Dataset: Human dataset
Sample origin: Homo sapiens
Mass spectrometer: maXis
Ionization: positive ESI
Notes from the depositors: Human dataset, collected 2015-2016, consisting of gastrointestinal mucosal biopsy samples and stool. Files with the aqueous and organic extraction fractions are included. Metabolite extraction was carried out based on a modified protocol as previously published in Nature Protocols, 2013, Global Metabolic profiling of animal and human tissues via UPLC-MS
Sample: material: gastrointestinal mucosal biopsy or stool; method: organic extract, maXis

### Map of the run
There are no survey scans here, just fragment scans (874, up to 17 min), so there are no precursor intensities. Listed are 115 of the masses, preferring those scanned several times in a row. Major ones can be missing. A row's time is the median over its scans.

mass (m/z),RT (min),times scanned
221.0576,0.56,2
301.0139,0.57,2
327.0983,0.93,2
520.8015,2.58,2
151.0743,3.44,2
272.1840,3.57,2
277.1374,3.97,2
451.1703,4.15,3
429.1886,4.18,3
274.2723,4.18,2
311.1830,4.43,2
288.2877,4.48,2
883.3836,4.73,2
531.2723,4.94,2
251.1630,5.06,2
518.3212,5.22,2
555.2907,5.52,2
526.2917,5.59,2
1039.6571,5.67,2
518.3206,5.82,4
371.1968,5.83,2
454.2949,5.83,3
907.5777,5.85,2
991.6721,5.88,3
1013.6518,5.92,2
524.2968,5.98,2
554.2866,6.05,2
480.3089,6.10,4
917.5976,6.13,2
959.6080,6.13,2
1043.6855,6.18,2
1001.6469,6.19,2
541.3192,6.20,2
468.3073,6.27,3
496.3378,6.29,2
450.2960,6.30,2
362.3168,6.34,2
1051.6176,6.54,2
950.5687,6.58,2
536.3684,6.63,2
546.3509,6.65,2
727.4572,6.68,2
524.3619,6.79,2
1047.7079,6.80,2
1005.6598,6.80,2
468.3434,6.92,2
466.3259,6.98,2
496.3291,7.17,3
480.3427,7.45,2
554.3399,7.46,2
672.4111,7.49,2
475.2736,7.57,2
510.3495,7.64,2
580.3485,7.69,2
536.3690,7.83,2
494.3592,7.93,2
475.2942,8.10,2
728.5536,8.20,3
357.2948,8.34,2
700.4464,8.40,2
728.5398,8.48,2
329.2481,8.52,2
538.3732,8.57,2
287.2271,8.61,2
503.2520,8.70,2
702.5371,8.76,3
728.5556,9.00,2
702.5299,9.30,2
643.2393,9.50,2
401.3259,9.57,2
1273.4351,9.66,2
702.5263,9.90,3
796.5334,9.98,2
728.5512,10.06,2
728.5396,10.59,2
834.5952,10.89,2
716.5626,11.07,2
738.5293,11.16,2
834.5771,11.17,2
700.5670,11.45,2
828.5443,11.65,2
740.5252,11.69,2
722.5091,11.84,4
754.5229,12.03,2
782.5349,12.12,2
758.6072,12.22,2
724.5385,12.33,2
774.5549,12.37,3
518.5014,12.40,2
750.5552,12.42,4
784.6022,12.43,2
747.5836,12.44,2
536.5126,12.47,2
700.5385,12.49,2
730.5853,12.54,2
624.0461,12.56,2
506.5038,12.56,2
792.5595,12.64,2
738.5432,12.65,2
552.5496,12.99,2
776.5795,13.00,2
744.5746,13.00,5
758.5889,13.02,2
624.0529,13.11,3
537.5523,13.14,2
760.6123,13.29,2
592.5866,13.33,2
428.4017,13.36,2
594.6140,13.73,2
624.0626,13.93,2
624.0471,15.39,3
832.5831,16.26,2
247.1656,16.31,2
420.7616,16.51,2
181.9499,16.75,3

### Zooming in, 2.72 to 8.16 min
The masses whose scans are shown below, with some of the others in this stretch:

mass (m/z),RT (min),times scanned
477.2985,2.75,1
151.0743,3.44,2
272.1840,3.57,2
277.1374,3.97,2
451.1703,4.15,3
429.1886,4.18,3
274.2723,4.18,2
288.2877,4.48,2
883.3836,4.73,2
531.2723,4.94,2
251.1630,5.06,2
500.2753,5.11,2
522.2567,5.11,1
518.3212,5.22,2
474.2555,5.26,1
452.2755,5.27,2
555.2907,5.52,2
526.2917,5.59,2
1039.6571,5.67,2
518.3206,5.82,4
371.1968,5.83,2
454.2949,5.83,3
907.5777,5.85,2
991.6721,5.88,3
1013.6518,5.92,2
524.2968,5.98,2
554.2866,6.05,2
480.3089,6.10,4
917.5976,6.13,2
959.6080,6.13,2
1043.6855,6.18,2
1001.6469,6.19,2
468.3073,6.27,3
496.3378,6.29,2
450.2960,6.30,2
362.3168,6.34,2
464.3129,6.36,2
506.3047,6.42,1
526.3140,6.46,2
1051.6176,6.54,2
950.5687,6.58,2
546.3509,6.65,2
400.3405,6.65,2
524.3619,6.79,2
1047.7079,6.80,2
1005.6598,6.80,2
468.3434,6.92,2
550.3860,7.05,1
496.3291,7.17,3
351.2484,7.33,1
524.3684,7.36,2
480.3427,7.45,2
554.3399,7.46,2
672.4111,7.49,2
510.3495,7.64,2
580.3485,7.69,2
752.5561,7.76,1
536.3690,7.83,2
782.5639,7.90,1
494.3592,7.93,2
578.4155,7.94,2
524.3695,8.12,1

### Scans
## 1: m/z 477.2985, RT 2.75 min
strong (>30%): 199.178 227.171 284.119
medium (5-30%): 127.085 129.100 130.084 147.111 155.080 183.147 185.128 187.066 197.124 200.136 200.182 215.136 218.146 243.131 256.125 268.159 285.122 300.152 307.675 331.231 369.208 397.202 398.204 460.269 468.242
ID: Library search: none. No formula scored well.

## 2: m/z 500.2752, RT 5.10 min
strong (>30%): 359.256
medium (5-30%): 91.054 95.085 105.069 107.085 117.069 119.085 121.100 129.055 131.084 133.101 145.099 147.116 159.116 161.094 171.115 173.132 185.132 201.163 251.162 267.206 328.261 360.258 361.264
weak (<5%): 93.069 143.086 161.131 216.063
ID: lysophosphatidylethanolamine; LPE 20:5; C25H42NO7P; [M+H]+.
Fragment ions: m/z 359.256 C23H35O3+ | m/z 328.261 C22H34NO+ | m/z 267.206 C13H32O3P+ | m/z 251.162 C15H23O3+ | m/z 216.063 C5H15NO6P+ | m/z 201.163 C15H21+ | m/z 185.132 C14H17+ | m/z 173.132 C13H17+ | m/z 171.115 C13H15+ | m/z 161.131 C12H17+ | m/z 159.116 C12H15+ | m/z 147.116 C11H15+ | m/z 145.099 C11H13+ | m/z 143.086 C11H11+ | m/z 133.101 C10H13+ | m/z 131.084 C10H11+ | m/z 129.055 C6H9O3+ | m/z 121.100 C9H13+ | m/z 119.085 C9H11+ | m/z 117.069 C9H9+ | m/z 107.085 C8H11+ | m/z 105.069 C8H9+ | m/z 95.085 C7H11+ | m/z 93.069 C7H9+ | m/z 91.054 C7H7+

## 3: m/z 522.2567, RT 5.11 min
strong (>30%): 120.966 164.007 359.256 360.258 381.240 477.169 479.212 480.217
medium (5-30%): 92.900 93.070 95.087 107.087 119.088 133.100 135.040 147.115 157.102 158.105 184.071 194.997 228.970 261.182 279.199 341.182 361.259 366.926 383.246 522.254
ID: Appears at about the same time as scan 2, and together they fit one molecule, C25H42NO7P, as [M+H]+ there and [M+Na]+ here. So this ion is probably C25H42NNaO7P+.
Fragment ions: m/z 522.254 precursor | m/z 479.212 C23H37NaO7P+ loss of C2H5N | m/z 164.007 C2H8NNaO4P+ | m/z 147.115 C11H15+ | m/z 135.040 C6H8NaO2+ | m/z 133.100 C10H13+ | m/z 93.070 C7H9+

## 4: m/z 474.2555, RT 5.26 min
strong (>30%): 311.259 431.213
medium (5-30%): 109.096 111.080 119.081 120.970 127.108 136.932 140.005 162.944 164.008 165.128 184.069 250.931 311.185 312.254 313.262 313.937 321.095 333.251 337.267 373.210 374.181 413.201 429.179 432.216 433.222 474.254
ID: A weak lead: LPE 16:1, C21H42NO7P, [M+Na]+. (p = 0.56).
Fragment ions: m/z 474.254 precursor | m/z 431.213 C19H37NaO7P+ loss of C2H5N | m/z 337.267 C19H38NaO3+ | m/z 311.259 C19H35O3+ | m/z 164.008 C2H8NNaO4P+ | m/z 111.080 C7H11O+

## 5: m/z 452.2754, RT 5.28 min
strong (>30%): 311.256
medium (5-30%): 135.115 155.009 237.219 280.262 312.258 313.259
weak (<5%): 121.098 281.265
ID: Appears at about the same time as scan 4, and the two masses fit one molecule, C21H42NO7P, as [M+Na]+ there and [M+H]+ here. lysophosphatidylethanolamine; LPE 16:1; C21H42NO7P; [M+H]+.
Fragment ions: m/z 311.256 C19H35O3+ | m/z 280.262 C18H34NO+ | m/z 237.219 C16H29O+ | m/z 155.009 C3H8O5P+ | m/z 135.115 C10H15+

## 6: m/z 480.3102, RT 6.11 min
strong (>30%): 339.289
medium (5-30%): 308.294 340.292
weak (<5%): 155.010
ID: LPE 18:1, C23H46NO7P, [M+H]+ (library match). Class: lysophosphatidylethanolamine.
Fragment ions: m/z 339.289 C21H39O3+ | m/z 308.294 C20H38NO+ | m/z 155.010 C3H8O5P+

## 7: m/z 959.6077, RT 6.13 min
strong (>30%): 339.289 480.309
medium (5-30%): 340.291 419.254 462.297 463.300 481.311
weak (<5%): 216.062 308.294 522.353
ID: Comes out with scan 6, and together they fit one molecule, C23H46NO7P, as [M+H]+ there and [2M+H]+ here. The ion is then C46H93N2O14P2+.
Fragment ions: m/z 308.294 C20H38NO+ | m/z 216.062 C5H15NO6P+

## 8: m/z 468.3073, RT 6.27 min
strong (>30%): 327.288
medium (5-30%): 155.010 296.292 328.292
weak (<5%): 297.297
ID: LPE 17:0, C22H46NO7P, [M+H]+; lysophosphatidylethanolamine by its class-specific fragments.
Fragment ions: m/z 327.288 C20H39O3+ | m/z 296.292 C19H38NO+ | m/z 155.010 C3H8O5P+

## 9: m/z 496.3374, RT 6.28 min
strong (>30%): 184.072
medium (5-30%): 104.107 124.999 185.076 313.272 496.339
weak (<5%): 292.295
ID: LPC 16:0, C24H50NO7P, [M+H]+; lysophosphatidylcholine by its class-specific fragments.
Fragment ions: m/z 496.339 precursor | m/z 313.272 C19H37O3+ | m/z 124.999 C2H6O4P+ | m/z 104.107 C5H14NO+

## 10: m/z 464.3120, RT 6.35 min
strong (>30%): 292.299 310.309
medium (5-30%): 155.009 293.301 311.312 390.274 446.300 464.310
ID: LPE O-18:2, C23H46NO6P, [M+H]+ (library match). Double-bond position and branching are not determined.
Fragment ions: m/z 464.310 precursor | m/z 446.300 C23H45NO5P+ loss of H2O | m/z 390.274 C20H41NO4P+ loss of C3H6O2 | m/z 310.309 C20H40NO+ | m/z 292.299 C20H38N+ | m/z 155.009 C3H8O5P+

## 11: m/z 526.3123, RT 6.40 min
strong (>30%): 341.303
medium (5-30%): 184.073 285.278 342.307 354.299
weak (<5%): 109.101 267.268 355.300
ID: A weak lead: LPS 18:0, C24H48NO9P, [M+H]+. (p = 0.51).
Fragment ions: m/z 354.299 C21H40NO3+ | m/z 341.303 C21H41O3+ | m/z 285.278 C18H37O2+ | m/z 267.268 C18H35O+ | m/z 109.101 C8H13+

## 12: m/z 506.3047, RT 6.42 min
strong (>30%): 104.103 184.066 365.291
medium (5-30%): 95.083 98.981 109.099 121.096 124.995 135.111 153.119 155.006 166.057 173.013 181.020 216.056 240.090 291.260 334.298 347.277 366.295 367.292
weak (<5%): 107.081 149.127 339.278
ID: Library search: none. No formula scored well. By mass alone: 135.111 C5H15N2O2+, 121.096 C4H13N2O2+.

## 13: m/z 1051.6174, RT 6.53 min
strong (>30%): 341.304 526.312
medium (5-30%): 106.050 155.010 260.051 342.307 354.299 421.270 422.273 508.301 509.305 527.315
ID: Comes out with scan 11, and together they fit one molecule, C24H48NO9P, as [M+H]+ there and [2M+H]+ here. The ion is then C48H97N2O18P2+.
Fragment ions: m/z 354.299 C21H40NO3+ | m/z 260.051 C6H15NO8P+ | m/z 155.010 C3H8O5P+ | m/z 106.050 C3H8NO3+

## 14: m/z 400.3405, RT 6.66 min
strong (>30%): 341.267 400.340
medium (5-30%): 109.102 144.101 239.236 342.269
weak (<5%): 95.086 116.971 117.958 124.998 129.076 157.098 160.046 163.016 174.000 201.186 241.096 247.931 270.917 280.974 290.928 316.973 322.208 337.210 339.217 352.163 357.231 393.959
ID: Ion formula C23H46NO4+; adduct and structure open. (p = 1.00). Likely class: Fatty Acyls.
Fragment ions: m/z 400.340 precursor | m/z 341.267 C20H37O4+ loss of C3H9N | m/z 239.236 C16H31O+ | m/z 144.101 C7H14NO2+ | m/z 109.102 C8H13+

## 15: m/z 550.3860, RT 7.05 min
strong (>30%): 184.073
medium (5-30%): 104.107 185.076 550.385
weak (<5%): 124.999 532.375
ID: [M+H]+ of LPC 20:1, C28H56NO7P (rule-based lipid annotation).
Fragment ions: m/z 550.385 precursor | m/z 532.375 C28H55NO6P+ loss of H2O | m/z 124.999 C2H6O4P+ | m/z 104.107 C5H14NO+

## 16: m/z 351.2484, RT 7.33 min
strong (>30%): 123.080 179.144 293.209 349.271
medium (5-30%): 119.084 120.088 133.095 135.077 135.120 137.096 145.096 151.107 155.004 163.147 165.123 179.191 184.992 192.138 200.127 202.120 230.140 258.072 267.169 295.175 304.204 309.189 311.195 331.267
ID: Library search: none. No formula scored well. By mass alone: 151.107 C5H15N2O3+, 145.096 C6H13N2O2+.

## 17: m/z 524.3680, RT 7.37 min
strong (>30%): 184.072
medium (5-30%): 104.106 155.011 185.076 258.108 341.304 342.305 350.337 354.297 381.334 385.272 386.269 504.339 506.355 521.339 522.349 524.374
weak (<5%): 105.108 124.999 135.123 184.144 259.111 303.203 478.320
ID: lysophosphatidylcholine; LPC 18:0; C26H54NO7P; [M+H]+.
Fragment ions: m/z 524.374 precursor | m/z 506.355 C26H53NO6P+ loss of H2O | m/z 385.272 C18H42O6P+ | m/z 381.334 C24H45O3+ | m/z 354.297 C21H40NO3+ | m/z 341.304 C21H41O3+ | m/z 258.108 C8H21NO6P+ | m/z 155.011 C3H8O5P+ | m/z 124.999 C2H6O4P+ | m/z 104.106 C5H14NO+

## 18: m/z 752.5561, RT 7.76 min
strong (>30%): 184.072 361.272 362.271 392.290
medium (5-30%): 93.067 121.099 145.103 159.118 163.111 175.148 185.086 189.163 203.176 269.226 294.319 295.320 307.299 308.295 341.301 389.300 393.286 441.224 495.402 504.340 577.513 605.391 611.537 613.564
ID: Ion formula C43H79NO7P+; adduct and structure open. (p = 0.97). Likely class: Glycerophospholipids.
Fragment ions: m/z 611.537 C41H71O3+ | m/z 577.513 C37H69O4+ | m/z 504.340 C26H51NO6P+ | m/z 393.286 C23H39NO4+• | m/z 392.290 C20H43NO4P+ | m/z 361.272 C23H37O3+ | m/z 341.301 C21H41O3+ | m/z 308.295 C20H38NO+ | m/z 307.299 C21H39O+ | m/z 269.226 C20H29+ | m/z 189.163 C14H21+ | m/z 175.148 C13H19+ | m/z 163.111 C11H15O+

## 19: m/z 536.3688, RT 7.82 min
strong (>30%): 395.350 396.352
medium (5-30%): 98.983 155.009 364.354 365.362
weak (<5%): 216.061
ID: Level 3: LPE 22:1 | C27H54NO7P | [M+H]+.
Fragment ions: m/z 395.350 C25H47O3+ | m/z 364.354 C24H46NO+ | m/z 216.061 C5H15NO6P+ | m/z 155.009 C3H8O5P+ | m/z 98.983 H4O4P+

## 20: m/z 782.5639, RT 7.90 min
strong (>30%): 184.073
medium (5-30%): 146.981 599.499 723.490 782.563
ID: Ion formula C42H82NNaO8P+; adduct and structure open. (p = 0.97). Likely class: Glycerophospholipids.
Fragment ions: m/z 782.563 precursor | m/z 723.490 C39H73NaO8P+ loss of C3H9N | m/z 146.981 C2H5NaO4P+

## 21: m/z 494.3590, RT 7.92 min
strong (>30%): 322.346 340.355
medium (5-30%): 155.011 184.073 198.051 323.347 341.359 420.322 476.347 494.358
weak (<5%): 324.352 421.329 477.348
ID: Tentative: LPE O-20:1 (C25H52NO6P, [M+H]+). Double-bond position and branching are not determined. Belongs to ether lysophosphatidylethanolamine.
Fragment ions: m/z 494.358 precursor | m/z 476.347 C25H51NO5P+ loss of H2O | m/z 420.322 C22H47NO4P+ loss of C3H6O2 | m/z 340.355 C22H46NO+ | m/z 322.346 C22H44N+ | m/z 198.051 C5H13NO5P+ | m/z 155.011 C3H8O5P+

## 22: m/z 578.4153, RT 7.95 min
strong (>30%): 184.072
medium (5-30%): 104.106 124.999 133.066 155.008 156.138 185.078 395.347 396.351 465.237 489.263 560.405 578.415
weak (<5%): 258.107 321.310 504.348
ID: [M+H]+ of LPC 22:1, C30H60NO7P (rule-based lipid annotation).
Fragment ions: m/z 578.415 precursor | m/z 560.405 C30H59NO6P+ loss of H2O | m/z 258.107 C8H21NO6P+ | m/z 156.138 C9H18NO+ | m/z 124.999 C2H6O4P+ | m/z 104.106 C5H14NO+

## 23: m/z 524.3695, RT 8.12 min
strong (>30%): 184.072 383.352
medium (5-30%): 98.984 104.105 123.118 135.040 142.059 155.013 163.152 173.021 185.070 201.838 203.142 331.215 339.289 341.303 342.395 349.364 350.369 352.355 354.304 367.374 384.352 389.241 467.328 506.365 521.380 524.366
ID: Ion formula C26H55NO7P+; adduct and structure open. (p = 0.95). Likely class: Glycerophospholipids.
Fragment ions: m/z 524.366 precursor | m/z 383.352 C24H47O3+ | m/z 352.355 C23H46NO+ | m/z 341.303 C21H41O3+ | m/z 339.289 C21H39O3+ | m/z 203.142 C14H19O+ | m/z 173.021 C3H10O6P+ | m/z 98.984 H4O4P+

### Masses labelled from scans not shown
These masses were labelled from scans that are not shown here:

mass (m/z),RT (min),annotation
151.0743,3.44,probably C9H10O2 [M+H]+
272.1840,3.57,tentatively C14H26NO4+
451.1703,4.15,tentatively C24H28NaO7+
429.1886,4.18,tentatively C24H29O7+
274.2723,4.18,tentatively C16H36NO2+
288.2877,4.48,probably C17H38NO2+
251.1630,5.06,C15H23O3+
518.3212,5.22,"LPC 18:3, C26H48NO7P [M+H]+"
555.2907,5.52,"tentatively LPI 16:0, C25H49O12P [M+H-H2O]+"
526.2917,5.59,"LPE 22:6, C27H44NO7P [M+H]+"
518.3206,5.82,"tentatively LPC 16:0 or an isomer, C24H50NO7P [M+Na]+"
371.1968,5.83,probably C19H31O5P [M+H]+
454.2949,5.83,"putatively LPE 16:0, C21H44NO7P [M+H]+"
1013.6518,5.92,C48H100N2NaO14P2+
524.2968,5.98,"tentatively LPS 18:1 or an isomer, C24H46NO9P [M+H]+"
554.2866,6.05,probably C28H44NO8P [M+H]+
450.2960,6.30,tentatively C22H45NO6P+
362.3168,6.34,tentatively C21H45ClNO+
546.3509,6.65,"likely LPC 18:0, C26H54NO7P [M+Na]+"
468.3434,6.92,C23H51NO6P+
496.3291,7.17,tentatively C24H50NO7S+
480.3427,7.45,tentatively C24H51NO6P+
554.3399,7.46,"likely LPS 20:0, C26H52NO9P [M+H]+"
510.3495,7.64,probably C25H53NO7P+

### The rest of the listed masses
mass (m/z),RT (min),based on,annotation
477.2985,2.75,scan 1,no label
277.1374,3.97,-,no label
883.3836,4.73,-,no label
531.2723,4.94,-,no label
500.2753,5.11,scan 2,"LPE 20:5, C25H42NO7P [M+H]+"
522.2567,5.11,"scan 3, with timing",probably [M+Na]+ of the molecule that gives 500.2753 (LPE 20:5)
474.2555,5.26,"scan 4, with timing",probably [M+Na]+ of the molecule that gives 452.2755 (LPE 16:1)
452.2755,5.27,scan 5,"LPE 16:1, C21H42NO7P [M+H]+"
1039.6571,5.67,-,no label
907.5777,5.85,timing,probably [2M+H]+ of the molecule that gives 454.2949 (putatively LPE 16:0)
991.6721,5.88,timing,probably [2M+H]+ of the molecule that gives 518.3206 (tentatively LPC 16:0 or an isomer)
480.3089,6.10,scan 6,"putatively LPE 18:1, C23H46NO7P [M+H]+"
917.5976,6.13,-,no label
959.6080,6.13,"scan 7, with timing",probably [2M+H]+ of the molecule that gives 480.3089 (putatively LPE 18:1)
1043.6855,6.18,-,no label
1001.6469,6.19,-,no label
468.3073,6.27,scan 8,"LPE 17:0, C22H46NO7P [M+H]+"
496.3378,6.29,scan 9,"LPC 16:0, C24H50NO7P [M+H]+"
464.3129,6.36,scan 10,"putatively LPE O-18:2, C23H46NO6P [M+H]+"
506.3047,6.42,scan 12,no label
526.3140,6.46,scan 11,"tentatively LPS 18:0, C24H48NO9P [M+H]+"
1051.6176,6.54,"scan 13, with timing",probably [2M+H]+ of the molecule that gives 526.3140 (tentatively LPS 18:0)
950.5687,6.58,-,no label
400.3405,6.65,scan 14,C23H46NO4+
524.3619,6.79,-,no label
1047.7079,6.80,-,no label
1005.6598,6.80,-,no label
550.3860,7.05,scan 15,"LPC 20:1, C28H56NO7P [M+H]+"
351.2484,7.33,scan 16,no label
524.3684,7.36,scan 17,"LPC 18:0, C26H54NO7P [M+H]+"
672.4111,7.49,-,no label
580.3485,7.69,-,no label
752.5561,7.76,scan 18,C43H79NO7P+
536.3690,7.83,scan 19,"LPE 22:1, C27H54NO7P [M+H]+"
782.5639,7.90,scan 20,C42H82NNaO8P+
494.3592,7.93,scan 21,"tentatively LPE O-20:1 or an isomer, C25H52NO6P [M+H]+"
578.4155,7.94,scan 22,"LPC 22:1, C30H60NO7P [M+H]+"
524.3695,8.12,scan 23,C26H55NO7P+

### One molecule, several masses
- At 5.11 min, 2 masses probably come from one molecule, LPE 20:5 (C25H42NO7P): 500.2753 [M+H]+ and 522.2567 [M+Na]+.
- At 5.27 min, 2 masses probably come from one molecule, LPE 16:1 (C21H42NO7P): 452.2755 [M+H]+ and 474.2555 [M+Na]+.
- At 5.82 min, 2 masses probably come from one molecule, tentatively LPC 16:0 or an isomer (C24H50NO7P): 518.3206 [M+Na]+ and 991.6721 [2M+H]+.
- At 5.83 min, 2 masses probably come from one molecule, putatively LPE 16:0 (C21H44NO7P): 454.2949 [M+H]+ and 907.5777 [2M+H]+.
- At 6.10 min, 2 masses probably come from one molecule, putatively LPE 18:1 (C23H46NO7P): 480.3089 [M+H]+ and 959.6080 [2M+H]+.
- At 6.46 min, 2 masses probably come from one molecule, tentatively LPS 18:0 (C24H48NO9P): 526.3140 [M+H]+ and 1051.6176 [2M+H]+.